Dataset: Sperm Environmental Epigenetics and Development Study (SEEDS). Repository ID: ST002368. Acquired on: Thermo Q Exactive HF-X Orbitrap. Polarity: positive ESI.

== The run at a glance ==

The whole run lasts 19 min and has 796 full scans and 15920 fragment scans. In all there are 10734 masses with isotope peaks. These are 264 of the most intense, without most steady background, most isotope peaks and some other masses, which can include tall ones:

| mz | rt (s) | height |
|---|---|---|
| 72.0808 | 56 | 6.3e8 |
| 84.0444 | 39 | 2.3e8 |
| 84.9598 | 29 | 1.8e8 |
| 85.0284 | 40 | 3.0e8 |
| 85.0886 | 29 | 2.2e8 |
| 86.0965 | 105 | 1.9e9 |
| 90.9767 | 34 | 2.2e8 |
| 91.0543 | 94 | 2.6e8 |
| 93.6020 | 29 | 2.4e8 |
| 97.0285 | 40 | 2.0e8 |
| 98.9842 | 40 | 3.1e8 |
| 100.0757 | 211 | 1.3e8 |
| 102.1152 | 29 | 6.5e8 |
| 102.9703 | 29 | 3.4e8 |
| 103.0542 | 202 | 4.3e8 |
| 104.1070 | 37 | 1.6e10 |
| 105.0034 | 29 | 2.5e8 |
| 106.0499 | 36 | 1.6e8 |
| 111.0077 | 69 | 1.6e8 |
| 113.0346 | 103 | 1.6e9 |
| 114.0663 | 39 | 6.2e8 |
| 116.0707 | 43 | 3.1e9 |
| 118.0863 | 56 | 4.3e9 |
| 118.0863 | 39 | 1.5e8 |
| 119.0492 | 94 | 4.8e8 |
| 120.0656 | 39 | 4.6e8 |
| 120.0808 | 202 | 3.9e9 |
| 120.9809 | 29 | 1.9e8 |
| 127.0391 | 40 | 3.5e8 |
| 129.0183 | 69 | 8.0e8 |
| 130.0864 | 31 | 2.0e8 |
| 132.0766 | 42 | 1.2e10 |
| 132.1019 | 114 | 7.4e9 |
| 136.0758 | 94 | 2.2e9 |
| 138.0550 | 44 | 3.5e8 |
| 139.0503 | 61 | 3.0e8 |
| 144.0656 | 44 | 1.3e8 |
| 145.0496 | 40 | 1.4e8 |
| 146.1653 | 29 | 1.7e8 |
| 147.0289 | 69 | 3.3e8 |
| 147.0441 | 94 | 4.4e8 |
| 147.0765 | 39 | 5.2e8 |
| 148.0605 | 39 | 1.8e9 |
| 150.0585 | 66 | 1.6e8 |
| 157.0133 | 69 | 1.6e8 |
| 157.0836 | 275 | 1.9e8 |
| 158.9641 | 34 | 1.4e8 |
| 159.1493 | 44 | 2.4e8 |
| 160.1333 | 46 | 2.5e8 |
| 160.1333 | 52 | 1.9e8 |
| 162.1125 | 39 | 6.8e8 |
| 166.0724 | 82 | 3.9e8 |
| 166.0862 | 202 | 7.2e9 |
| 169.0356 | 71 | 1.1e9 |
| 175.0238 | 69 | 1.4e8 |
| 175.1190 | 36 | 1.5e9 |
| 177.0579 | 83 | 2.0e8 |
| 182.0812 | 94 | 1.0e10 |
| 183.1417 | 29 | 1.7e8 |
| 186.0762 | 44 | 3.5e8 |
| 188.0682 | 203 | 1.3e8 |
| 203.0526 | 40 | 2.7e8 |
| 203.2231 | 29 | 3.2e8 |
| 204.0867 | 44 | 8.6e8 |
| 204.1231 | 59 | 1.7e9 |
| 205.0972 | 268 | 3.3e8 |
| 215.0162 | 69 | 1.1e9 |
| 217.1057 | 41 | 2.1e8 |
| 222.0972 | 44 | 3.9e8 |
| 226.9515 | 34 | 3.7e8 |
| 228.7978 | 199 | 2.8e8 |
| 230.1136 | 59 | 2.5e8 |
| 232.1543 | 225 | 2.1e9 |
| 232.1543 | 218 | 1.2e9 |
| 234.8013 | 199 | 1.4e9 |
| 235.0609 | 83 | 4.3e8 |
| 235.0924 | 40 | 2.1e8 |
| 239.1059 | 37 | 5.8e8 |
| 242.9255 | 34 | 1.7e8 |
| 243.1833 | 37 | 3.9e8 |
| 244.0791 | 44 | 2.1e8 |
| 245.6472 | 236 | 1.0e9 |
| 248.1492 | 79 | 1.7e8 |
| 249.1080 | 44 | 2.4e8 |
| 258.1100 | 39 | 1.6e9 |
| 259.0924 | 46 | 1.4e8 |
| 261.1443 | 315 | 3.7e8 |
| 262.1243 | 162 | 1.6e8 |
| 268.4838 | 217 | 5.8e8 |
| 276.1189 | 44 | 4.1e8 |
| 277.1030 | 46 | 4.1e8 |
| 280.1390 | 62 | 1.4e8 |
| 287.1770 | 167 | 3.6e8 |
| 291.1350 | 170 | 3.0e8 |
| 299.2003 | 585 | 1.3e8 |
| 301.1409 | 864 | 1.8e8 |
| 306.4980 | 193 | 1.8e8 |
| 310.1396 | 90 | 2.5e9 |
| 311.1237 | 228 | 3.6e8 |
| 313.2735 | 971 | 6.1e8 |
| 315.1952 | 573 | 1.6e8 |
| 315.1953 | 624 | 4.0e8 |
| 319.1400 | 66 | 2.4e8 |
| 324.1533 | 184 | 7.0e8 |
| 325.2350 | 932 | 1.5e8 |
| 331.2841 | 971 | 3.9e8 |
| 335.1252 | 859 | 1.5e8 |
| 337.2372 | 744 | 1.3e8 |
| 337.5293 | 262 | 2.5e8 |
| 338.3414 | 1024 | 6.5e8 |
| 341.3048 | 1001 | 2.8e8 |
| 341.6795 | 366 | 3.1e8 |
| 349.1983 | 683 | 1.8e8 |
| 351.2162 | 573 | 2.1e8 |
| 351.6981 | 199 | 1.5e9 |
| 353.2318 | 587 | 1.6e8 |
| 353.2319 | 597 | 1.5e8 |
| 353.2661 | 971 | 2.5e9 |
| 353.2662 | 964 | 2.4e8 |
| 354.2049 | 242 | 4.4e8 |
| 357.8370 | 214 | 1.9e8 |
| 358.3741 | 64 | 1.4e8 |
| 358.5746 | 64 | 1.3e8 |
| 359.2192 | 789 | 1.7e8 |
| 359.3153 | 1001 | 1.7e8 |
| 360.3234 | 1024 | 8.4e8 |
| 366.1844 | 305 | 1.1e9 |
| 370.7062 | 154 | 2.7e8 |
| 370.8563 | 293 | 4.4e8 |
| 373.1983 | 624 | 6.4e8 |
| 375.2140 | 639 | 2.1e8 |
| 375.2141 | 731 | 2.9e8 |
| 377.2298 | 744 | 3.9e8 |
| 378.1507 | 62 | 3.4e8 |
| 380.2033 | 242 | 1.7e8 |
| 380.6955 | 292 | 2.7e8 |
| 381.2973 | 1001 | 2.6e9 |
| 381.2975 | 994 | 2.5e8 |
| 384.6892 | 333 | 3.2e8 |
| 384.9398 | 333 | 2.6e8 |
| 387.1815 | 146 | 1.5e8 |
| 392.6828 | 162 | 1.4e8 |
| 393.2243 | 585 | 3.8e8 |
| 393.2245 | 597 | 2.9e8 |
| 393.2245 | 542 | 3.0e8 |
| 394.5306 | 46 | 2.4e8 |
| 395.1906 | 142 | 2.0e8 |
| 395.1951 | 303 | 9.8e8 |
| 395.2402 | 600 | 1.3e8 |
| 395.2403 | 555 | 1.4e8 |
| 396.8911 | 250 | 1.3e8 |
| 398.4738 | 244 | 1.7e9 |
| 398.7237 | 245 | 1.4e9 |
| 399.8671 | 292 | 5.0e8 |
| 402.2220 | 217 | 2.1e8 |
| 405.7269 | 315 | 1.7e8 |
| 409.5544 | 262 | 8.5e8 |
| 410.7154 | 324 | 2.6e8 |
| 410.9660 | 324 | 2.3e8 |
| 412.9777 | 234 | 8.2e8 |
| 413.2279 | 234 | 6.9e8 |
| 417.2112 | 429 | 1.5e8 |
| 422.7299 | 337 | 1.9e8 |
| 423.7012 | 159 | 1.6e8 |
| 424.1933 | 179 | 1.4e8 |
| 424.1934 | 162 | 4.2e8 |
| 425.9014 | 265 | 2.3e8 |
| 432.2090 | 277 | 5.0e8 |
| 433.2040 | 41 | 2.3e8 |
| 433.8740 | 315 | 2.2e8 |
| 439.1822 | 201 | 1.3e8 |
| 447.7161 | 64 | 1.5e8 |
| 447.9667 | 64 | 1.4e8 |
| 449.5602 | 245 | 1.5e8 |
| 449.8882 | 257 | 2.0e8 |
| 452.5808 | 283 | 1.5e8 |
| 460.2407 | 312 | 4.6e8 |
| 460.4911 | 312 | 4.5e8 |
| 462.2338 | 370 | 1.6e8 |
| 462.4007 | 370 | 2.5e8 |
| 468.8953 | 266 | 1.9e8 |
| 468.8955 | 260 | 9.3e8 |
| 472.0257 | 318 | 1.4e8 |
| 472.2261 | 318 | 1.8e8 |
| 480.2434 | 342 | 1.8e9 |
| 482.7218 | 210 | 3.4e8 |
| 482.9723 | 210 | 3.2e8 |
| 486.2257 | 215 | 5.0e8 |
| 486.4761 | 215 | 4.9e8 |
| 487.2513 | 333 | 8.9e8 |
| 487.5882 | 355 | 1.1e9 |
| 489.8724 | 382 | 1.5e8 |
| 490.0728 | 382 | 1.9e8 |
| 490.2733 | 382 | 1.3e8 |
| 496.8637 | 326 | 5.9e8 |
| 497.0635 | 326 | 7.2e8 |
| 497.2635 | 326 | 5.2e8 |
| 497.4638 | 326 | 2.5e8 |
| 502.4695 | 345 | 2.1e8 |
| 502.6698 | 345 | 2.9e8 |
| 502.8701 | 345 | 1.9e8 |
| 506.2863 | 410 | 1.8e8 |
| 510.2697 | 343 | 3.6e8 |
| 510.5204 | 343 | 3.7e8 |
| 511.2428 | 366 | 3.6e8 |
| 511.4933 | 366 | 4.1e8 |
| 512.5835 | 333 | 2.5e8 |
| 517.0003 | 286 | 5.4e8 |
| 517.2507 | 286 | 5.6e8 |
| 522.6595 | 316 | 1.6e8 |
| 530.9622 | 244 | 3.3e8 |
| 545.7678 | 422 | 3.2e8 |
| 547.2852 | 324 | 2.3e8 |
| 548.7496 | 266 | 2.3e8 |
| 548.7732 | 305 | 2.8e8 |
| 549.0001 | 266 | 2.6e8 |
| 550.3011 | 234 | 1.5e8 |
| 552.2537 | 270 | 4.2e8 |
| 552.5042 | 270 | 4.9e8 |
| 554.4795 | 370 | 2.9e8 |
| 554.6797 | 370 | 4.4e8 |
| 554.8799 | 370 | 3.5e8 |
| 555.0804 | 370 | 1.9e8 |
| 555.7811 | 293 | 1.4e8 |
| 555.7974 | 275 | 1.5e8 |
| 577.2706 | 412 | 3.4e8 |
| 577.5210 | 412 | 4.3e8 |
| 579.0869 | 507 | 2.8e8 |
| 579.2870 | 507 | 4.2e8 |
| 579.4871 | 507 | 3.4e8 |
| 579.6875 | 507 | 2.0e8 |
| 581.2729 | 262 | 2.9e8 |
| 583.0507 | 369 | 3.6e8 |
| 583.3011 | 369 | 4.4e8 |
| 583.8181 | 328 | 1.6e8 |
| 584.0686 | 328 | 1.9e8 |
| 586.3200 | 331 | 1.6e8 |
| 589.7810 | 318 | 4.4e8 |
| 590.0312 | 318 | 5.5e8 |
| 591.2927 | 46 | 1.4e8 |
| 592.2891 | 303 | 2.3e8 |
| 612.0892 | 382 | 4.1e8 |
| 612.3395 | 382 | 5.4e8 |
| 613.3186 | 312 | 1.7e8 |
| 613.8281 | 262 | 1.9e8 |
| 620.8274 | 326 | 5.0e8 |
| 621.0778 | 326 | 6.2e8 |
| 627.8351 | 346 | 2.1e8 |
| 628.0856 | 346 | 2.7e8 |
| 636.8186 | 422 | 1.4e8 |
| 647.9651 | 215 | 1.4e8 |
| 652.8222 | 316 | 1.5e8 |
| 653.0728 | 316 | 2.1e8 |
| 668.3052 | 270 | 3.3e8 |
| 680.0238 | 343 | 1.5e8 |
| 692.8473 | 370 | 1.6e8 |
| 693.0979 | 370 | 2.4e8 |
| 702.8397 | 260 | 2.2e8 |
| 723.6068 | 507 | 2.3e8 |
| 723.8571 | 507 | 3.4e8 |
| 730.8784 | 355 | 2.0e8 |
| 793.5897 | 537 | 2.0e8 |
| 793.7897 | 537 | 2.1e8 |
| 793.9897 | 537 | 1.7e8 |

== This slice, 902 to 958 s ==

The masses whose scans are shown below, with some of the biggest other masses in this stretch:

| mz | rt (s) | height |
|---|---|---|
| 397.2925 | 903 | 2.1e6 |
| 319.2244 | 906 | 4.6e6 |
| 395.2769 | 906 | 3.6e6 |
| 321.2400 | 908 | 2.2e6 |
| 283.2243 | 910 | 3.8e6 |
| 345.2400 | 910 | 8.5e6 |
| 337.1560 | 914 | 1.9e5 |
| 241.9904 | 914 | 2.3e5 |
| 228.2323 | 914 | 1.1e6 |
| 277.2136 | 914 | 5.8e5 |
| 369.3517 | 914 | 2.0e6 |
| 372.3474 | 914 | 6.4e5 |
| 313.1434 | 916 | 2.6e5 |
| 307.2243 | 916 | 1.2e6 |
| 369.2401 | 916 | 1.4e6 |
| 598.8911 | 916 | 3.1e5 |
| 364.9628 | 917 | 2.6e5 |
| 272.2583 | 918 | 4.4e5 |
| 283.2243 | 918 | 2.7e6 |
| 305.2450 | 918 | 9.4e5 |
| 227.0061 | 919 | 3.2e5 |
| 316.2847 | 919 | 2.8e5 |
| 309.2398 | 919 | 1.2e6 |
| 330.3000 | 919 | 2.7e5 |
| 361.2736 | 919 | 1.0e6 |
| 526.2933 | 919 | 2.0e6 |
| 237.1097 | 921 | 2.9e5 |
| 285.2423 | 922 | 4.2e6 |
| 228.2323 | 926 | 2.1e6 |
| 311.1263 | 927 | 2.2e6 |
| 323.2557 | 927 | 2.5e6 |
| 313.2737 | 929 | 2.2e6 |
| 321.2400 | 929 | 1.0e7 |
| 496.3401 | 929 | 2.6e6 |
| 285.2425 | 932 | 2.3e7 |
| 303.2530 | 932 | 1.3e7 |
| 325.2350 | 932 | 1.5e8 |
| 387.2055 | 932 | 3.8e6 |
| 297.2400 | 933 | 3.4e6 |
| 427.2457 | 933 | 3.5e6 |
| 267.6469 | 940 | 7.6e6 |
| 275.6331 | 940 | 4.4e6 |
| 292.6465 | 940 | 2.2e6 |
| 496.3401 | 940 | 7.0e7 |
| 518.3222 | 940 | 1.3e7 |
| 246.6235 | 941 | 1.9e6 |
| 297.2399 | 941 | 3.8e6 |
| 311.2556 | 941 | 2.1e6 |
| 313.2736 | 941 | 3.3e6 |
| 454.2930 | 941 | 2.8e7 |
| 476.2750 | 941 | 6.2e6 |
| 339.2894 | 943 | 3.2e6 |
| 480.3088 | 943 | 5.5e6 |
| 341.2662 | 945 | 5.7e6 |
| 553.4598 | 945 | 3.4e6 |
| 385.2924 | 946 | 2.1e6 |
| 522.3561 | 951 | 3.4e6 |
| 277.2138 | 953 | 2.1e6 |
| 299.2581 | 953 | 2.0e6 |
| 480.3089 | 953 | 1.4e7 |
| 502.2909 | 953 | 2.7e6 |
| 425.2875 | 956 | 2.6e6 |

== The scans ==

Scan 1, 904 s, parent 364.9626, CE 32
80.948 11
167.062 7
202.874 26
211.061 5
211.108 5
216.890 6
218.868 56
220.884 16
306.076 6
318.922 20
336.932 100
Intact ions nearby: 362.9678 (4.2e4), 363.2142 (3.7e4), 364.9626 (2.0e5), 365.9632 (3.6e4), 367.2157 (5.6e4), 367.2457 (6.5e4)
Reads as inorganic or metal-containing ion.

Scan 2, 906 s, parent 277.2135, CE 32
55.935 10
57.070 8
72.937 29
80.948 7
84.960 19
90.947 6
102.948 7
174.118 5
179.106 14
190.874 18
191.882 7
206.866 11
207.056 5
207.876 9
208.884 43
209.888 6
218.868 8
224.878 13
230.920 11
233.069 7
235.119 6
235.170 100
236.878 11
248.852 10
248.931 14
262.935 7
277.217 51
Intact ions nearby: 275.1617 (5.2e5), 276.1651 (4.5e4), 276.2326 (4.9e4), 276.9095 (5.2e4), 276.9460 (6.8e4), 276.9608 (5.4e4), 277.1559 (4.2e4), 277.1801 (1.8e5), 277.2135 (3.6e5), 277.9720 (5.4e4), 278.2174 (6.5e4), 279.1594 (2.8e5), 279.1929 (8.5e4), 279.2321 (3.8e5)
Best ion formula, uncertain: C18H29O2+. The spectrum may be mixed.

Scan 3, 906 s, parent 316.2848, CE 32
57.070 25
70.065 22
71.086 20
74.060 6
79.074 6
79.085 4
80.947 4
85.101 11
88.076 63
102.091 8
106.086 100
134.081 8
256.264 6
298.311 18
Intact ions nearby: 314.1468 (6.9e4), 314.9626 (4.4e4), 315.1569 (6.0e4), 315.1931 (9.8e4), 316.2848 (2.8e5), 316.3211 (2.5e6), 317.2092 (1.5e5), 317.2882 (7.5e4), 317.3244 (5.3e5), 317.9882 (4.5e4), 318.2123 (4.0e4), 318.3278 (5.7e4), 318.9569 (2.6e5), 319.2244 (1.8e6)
Likely formula C18H37NO3 ([M+H]+, ion C18H38NO3+). The spectrum may be mixed.
Annotated peaks: 57.070 = C4H9+; 70.065 = C4H8N+; 71.086 = C5H11+; 74.060 = C3H8NO+; 85.101 = C6H13+; 88.076 = C4H10NO+; 102.091 = C5H12NO+; 106.086 = C4H12NO2+; 134.081 = C5H12NO3+; 256.264 = C16H34NO+ (loss of C2H4O2)
Candidates for C18H37NO3 [M+H]+, with the chance of each: N,N-bis(2-hydroxyethyl)tetradecanamide, CCCCCCCCCCCCCC(=O)N(CCO)CCO (25%); not listed (75%)

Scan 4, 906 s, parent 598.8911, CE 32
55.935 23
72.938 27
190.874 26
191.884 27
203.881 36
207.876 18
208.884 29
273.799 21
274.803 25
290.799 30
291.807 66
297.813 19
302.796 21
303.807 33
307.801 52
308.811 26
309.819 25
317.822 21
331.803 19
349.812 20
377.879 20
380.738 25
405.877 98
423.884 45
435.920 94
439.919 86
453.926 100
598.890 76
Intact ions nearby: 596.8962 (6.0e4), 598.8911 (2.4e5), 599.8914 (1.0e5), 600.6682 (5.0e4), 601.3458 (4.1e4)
Reads as inorganic or metal-containing ion.

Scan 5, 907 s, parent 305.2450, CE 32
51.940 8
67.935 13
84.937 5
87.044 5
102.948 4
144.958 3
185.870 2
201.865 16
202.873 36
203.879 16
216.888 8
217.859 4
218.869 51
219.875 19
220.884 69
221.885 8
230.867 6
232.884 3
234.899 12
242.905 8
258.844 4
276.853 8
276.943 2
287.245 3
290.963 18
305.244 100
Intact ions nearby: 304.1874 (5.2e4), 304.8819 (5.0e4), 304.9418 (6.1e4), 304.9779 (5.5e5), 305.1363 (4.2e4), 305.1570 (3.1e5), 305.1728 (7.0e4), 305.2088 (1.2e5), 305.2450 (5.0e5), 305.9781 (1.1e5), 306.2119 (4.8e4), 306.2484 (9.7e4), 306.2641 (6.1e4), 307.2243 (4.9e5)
The ion is C18H34NaO2+. This ion alone may not settle the call. Much of the strong signal is not assigned to this ion. The spectrum may be mixed.

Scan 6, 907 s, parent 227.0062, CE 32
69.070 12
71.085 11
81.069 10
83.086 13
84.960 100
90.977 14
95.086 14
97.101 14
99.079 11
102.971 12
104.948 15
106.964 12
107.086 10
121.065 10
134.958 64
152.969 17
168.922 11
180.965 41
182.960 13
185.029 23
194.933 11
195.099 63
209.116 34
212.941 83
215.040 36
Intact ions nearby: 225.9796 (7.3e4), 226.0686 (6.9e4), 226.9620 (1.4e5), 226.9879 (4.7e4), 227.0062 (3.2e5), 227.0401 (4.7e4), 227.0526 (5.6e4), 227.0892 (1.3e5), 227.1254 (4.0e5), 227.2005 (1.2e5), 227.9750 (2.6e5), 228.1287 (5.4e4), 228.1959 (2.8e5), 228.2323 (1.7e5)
Mass differences fit C2H6O to 180.965. The spectrum may be mixed.

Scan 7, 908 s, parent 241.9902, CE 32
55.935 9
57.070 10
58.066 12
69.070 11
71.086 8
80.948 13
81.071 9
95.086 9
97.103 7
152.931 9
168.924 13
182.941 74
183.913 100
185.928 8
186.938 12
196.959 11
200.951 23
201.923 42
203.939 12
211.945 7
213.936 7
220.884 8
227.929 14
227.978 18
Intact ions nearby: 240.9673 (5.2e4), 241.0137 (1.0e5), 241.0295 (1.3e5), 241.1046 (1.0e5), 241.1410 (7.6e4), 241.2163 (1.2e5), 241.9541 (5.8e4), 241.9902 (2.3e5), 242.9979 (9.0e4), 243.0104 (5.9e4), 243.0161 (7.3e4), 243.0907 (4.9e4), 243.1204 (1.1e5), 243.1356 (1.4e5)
Reads as inorganic or metal-containing ion.

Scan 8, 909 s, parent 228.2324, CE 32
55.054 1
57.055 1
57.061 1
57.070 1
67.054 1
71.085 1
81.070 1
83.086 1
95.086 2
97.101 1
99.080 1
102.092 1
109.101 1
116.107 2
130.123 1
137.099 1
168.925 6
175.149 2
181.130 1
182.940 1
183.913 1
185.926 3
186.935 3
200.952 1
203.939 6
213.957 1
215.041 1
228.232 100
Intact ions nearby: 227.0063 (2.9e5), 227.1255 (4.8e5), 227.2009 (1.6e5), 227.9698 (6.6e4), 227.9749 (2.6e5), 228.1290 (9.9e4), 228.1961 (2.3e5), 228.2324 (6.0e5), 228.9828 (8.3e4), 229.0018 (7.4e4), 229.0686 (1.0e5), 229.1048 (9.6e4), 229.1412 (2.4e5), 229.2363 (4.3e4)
The ion is C14H30NO+. This scan alone may not settle the call. The spectrum may be mixed.

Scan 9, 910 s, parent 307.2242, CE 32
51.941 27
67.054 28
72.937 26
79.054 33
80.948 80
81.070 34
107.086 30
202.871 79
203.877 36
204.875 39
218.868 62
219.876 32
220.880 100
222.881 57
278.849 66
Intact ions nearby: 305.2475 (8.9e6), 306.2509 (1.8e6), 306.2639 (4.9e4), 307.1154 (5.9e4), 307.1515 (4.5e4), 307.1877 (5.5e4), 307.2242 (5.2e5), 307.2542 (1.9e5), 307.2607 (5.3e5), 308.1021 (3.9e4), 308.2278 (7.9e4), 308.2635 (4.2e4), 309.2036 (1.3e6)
Best ion formula, uncertain: C17H32NaO3+. This ion alone may not settle the call. The spectrum may be mixed.

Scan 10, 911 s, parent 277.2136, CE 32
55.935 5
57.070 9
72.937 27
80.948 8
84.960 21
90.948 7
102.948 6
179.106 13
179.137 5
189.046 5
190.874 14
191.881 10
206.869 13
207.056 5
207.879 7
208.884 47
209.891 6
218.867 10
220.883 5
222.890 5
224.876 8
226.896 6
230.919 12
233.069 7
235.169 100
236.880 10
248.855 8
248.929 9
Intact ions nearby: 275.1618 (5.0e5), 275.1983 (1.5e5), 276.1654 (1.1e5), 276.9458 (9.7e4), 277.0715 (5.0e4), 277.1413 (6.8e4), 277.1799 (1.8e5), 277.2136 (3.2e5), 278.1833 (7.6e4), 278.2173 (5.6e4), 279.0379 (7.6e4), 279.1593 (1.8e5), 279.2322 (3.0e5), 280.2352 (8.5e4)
The ion is C16H30NaO2+. This ion alone may not settle the call. Much of the strong signal is not assigned to this ion. The spectrum may be mixed.

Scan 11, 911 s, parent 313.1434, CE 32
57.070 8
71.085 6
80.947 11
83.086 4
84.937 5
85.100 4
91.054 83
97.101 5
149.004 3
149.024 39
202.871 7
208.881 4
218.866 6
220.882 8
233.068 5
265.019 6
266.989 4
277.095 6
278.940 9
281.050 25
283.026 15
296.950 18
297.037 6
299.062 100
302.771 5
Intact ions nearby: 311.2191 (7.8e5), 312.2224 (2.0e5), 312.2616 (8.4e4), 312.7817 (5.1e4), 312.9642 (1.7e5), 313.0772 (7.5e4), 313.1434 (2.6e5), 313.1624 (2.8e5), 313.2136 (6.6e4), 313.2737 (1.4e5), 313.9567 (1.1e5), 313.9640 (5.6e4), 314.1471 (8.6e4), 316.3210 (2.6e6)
By mass alone: 97.101 C7H13+, 91.054 C7H7+, 71.085 C5H11+, 57.070 C4H9+. Possible markers: 91.054 (benzyl or tropylium). The spectrum may be mixed.

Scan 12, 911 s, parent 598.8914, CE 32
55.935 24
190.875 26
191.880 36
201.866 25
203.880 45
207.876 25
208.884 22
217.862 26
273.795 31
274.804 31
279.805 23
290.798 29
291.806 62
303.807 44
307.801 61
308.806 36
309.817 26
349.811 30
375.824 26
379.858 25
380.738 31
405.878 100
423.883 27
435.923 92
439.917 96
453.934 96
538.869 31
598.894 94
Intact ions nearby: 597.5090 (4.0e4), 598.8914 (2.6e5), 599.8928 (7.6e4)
Reads as inorganic or metal-containing ion.

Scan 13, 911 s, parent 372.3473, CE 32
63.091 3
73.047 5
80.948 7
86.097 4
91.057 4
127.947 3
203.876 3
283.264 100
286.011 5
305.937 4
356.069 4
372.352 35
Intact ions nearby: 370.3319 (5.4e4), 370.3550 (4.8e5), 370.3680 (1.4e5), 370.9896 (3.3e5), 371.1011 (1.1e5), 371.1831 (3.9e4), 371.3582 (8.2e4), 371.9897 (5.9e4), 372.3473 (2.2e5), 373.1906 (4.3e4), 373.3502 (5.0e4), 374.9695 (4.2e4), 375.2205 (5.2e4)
Best ion formula, uncertain: C22H46NO3+. This ion alone may not settle the call.
Annotated peaks: 283.264 = C18H35O2+ (loss of C4H11NO); 372.352 = C22H46NO3+ (precursor)

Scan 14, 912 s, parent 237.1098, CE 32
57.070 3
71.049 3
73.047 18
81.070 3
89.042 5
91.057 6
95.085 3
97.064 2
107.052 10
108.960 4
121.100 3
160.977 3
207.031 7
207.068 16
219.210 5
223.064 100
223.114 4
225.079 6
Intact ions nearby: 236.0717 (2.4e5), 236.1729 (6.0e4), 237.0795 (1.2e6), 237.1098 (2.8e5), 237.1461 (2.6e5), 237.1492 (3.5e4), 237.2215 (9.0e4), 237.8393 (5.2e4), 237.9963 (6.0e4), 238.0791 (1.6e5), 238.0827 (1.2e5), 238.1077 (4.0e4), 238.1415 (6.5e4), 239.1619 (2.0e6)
Reads as siloxane background ion. The spectrum may be mixed.

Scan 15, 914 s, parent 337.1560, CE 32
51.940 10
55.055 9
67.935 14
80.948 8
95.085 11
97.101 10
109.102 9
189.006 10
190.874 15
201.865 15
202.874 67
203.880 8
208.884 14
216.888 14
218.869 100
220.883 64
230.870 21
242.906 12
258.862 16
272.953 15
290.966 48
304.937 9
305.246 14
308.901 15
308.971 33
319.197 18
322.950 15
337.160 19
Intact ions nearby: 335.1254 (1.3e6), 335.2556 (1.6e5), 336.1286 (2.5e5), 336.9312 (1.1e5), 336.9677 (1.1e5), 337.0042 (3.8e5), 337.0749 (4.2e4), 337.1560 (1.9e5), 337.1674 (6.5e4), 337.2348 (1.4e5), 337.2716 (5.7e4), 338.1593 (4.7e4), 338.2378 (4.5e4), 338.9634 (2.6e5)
By mass alone: 109.102 C8H13+, 97.101 C7H13+, 95.085 C7H11+, 55.055 C4H7+. The spectrum may be mixed.

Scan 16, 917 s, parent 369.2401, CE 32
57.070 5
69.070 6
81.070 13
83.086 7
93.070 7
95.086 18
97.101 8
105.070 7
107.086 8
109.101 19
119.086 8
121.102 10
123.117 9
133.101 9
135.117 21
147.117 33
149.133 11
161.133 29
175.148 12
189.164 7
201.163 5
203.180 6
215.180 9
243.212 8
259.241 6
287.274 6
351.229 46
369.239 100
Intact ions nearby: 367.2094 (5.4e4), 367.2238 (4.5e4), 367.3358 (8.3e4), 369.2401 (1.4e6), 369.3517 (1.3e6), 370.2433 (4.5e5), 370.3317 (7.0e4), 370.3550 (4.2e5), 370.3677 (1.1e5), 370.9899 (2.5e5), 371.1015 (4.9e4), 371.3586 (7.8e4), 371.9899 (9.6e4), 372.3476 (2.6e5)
Likely formula C22H34O3 ([M+Na]+, ion C22H34NaO3+). Likely class: Steroids and steroid derivatives.
Annotated peaks: 57.070 = C4H9+; 69.070 = C5H9+; 81.070 = C6H9+; 83.086 = C6H11+; 93.070 = C7H9+; 95.086 = C7H11+; 97.101 = C7H13+; 105.070 = C8H9+; 107.086 = C8H11+; 109.101 = C8H13+; 119.086 = C9H11+; 121.102 = C9H13+; 123.117 = C9H15+; 133.101 = C10H13+; 135.117 = C10H15+; 147.117 = C11H15+; 149.133 = C11H17+; 161.133 = C12H17+; 175.148 = C13H19+; 189.164 = C14H21+; 201.163 = C15H21+; 203.180 = C15H23+; 215.180 = C16H23+; 351.229 = C22H32NaO2+ (loss of H2O); 369.239 = C22H34NaO3+ (precursor)
Candidates for C22H34O3 [M+Na]+, with the chance of each: 3Beta-Hydroxy-23,24-Bisnorchol-5-Enic Acid, CC(C(=O)O)C1CCC2C3CC=C4CC(O)CCC4(C)C3CCC12C (11%); Androstanolone propionate, CCC(=O)OC1CCC2C3CCC4CC(=O)CCC4(C)C3CCC12C (7%); COC(=O)CC1CCC2C3CC=C4CC(O)CCC4(C)C3CCC12C (5%); not listed (77%)

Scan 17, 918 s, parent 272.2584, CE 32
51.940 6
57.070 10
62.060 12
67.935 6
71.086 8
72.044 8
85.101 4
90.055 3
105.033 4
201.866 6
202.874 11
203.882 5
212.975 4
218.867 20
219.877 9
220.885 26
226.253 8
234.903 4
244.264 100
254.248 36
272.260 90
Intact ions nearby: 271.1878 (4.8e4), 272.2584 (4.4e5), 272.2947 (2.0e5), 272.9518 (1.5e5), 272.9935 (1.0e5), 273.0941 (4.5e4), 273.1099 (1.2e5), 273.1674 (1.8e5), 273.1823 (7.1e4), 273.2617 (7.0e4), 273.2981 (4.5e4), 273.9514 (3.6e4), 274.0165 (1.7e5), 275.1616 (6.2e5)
The ion is C16H34NO2+.
Annotated peaks: 57.070 = C4H9+; 62.060 = C2H8NO+; 71.086 = C5H11+; 72.044 = C3H6NO+; 226.253 = C15H32N+ (loss of CH2O2); 244.264 = C15H34NO+ (loss of CO); 254.248 = C16H32NO+ (loss of H2O); 272.260 = C16H34NO2+ (precursor)

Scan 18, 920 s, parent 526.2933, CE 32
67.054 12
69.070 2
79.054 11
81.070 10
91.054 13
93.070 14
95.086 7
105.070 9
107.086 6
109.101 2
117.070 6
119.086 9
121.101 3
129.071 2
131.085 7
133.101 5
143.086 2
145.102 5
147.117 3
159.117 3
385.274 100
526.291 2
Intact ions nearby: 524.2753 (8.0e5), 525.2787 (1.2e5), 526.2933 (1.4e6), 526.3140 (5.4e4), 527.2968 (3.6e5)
Lipid: LPE 22:6 (C27H44NO7P, [M+H]+).
Annotated peaks: 67.054 = C5H7+; 79.054 = C6H7+; 81.070 = C6H9+; 91.054 = C7H7+; 93.070 = C7H9+; 95.086 = C7H11+; 105.070 = C8H9+; 107.086 = C8H11+; 117.070 = C9H9+; 119.086 = C9H11+; 131.085 = C10H11+; 133.101 = C10H13+; 145.102 = C11H13+; 385.274 = C25H37O3+; 526.291 = C27H45NO7P+ (precursor)

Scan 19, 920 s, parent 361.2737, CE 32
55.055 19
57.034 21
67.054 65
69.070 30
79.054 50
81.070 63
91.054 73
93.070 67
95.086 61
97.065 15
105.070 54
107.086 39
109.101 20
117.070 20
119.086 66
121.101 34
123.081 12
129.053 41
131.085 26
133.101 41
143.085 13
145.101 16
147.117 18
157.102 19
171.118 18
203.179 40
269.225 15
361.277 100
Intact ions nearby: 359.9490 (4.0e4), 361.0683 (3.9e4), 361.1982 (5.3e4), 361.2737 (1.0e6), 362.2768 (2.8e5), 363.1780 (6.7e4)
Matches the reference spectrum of *OCC1CO1 with * = one 20:4 acyl chain: C23H36O3, ion [M+H]+.
Annotated peaks: 79.054 = C6H7+; 81.070 = C6H9+; 91.054 = C7H7+; 93.070 = C7H9+; 95.086 = C7H11+; 97.065 = C6H9O+; 105.070 = C8H9+; 107.086 = C8H11+; 109.101 = C8H13+; 117.070 = C9H9+; 119.086 = C9H11+; 121.101 = C9H13+; 123.081 = C8H11O+; 131.085 = C10H11+; 133.101 = C10H13+; 143.085 = C11H11+; 145.101 = C11H13+; 147.117 = C11H15+; 157.102 = C12H13+; 171.118 = C13H15+; 203.179 = C15H23+; 361.277 = C23H37O3+ (precursor)

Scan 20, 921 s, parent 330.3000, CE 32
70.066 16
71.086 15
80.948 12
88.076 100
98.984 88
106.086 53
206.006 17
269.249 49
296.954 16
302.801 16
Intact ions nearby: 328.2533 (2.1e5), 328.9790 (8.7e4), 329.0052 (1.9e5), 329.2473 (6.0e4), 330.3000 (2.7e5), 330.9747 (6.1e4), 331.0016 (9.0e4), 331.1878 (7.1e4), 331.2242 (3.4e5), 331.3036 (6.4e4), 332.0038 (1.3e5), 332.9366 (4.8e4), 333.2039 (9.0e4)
By mass alone: 106.086 C4H12NO2+, 88.076 C4H10NO+, 71.086 C5H11+, 70.066 C4H8N+. Possible markers: 70.066 (proline immonium).

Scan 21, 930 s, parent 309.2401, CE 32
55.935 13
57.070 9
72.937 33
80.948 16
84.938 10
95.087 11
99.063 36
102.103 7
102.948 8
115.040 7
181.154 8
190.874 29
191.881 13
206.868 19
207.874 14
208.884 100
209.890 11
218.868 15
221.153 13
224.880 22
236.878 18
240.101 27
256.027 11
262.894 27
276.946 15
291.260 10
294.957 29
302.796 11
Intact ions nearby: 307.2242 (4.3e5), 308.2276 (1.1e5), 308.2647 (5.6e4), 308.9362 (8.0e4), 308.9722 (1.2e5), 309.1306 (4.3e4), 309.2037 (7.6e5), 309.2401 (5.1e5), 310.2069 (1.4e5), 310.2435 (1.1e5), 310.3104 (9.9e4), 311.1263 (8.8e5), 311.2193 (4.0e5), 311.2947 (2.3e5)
By mass alone: 102.103 C4H12N3+, 57.070 C4H9+. The spectrum may be mixed.

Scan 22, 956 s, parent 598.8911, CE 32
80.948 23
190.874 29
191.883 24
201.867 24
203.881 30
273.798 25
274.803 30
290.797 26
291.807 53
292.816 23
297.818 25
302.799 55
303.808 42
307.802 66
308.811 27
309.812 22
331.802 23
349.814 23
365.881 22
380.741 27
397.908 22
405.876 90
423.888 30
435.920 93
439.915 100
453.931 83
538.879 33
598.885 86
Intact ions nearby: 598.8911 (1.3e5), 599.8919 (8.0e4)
Reads as inorganic or metal-containing ion.

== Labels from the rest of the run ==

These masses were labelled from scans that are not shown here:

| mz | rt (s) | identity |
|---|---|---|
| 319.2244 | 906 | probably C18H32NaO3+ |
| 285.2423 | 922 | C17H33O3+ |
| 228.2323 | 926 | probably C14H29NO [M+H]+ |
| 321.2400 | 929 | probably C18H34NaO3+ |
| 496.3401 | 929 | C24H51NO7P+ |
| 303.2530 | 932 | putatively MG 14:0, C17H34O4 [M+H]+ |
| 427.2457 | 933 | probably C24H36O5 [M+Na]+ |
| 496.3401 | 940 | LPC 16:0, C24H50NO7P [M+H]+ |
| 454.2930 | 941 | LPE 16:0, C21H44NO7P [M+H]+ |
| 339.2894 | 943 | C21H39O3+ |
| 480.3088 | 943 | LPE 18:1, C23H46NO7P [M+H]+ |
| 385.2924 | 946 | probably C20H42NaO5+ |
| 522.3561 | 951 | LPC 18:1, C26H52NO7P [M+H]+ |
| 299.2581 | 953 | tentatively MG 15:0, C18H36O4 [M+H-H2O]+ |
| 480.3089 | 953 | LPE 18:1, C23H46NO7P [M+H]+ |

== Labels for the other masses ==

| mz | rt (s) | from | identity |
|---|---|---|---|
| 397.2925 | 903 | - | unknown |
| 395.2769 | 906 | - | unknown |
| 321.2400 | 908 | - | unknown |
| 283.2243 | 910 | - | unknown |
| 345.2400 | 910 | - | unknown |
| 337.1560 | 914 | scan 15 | unknown |
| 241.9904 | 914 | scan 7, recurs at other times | probably an inorganic or metal-containing ion (perhaps background, or a peak's tail) |
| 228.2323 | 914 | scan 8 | probably C14H30NO+ (the spectrum may be mixed) |
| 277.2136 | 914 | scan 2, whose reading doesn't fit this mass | unknown |
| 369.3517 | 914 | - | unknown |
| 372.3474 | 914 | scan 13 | tentatively C22H46NO3+ |
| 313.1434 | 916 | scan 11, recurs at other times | unknown (perhaps background, or a peak's tail) |
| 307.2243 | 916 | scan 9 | tentatively C17H32NaO3+ (the spectrum may be mixed) |
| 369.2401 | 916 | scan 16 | probably C22H34O3 [M+Na]+ |
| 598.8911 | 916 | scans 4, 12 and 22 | probably an inorganic or metal-containing ion |
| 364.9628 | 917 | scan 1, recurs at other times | probably an inorganic or metal-containing ion (perhaps background, or a peak's tail) |
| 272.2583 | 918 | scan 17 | C16H34NO2+ |
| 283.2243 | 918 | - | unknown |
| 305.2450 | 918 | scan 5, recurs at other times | probably C18H34NaO2+ (the spectrum may be mixed) (perhaps background, or a peak's tail) |
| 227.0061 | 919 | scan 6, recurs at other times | unknown (perhaps background, or a peak's tail) |
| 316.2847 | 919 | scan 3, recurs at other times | probably C18H37NO3 [M+H]+ (the spectrum may be mixed) (perhaps background, or a peak's tail) |
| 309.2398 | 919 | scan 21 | unknown |
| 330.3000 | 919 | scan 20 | unknown |
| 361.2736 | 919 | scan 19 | probably C23H36O3 [M+H]+, usually a lab contaminant |
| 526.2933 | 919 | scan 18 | LPE 22:6, C27H44NO7P [M+H]+ |
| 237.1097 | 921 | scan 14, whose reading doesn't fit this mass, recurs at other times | unknown (perhaps background, or a peak's tail) |
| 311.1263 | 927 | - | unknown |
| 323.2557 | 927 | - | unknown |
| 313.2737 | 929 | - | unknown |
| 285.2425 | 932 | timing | probably [M+H-H2O]+ of the molecule that gives 303.2530 (putatively MG 14:0) |
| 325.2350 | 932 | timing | probably [M+Na]+ of the molecule that gives 303.2530 (putatively MG 14:0) |
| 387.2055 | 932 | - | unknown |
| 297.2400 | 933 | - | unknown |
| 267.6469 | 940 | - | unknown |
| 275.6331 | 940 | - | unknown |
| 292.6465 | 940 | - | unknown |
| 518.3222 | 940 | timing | probably [M+Na]+ of the molecule that gives 496.3401 (LPC 16:0) |
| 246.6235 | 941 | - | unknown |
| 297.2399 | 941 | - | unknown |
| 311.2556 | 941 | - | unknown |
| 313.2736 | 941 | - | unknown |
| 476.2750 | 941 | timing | probably [M+Na]+ of the molecule that gives 454.2930 (LPE 16:0) |
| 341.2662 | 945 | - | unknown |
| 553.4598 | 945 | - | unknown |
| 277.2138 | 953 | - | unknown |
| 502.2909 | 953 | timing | probably [M+Na]+ of the molecule that gives 480.3089 (LPE 18:1) |
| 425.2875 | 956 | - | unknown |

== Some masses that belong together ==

- At 932 s, 3 masses probably come from one molecule, putatively MG 14:0 (C17H34O4): 303.2530 [M+H]+, 325.2350 [M+Na]+ and 285.2425 [M+H-H2O]+.
- At 940 s, 2 masses probably come from one molecule, LPC 16:0 (C24H50NO7P): 496.3401 [M+H]+ and 518.3222 [M+Na]+.
- At 941 s, 2 masses probably come from one molecule, LPE 16:0 (C21H44NO7P): 454.2930 [M+H]+ and 476.2750 [M+Na]+.
- At 953 s, 2 masses probably come from one molecule, LPE 18:1 (C23H46NO7P): 480.3089 [M+H]+ and 502.2909 [M+Na]+.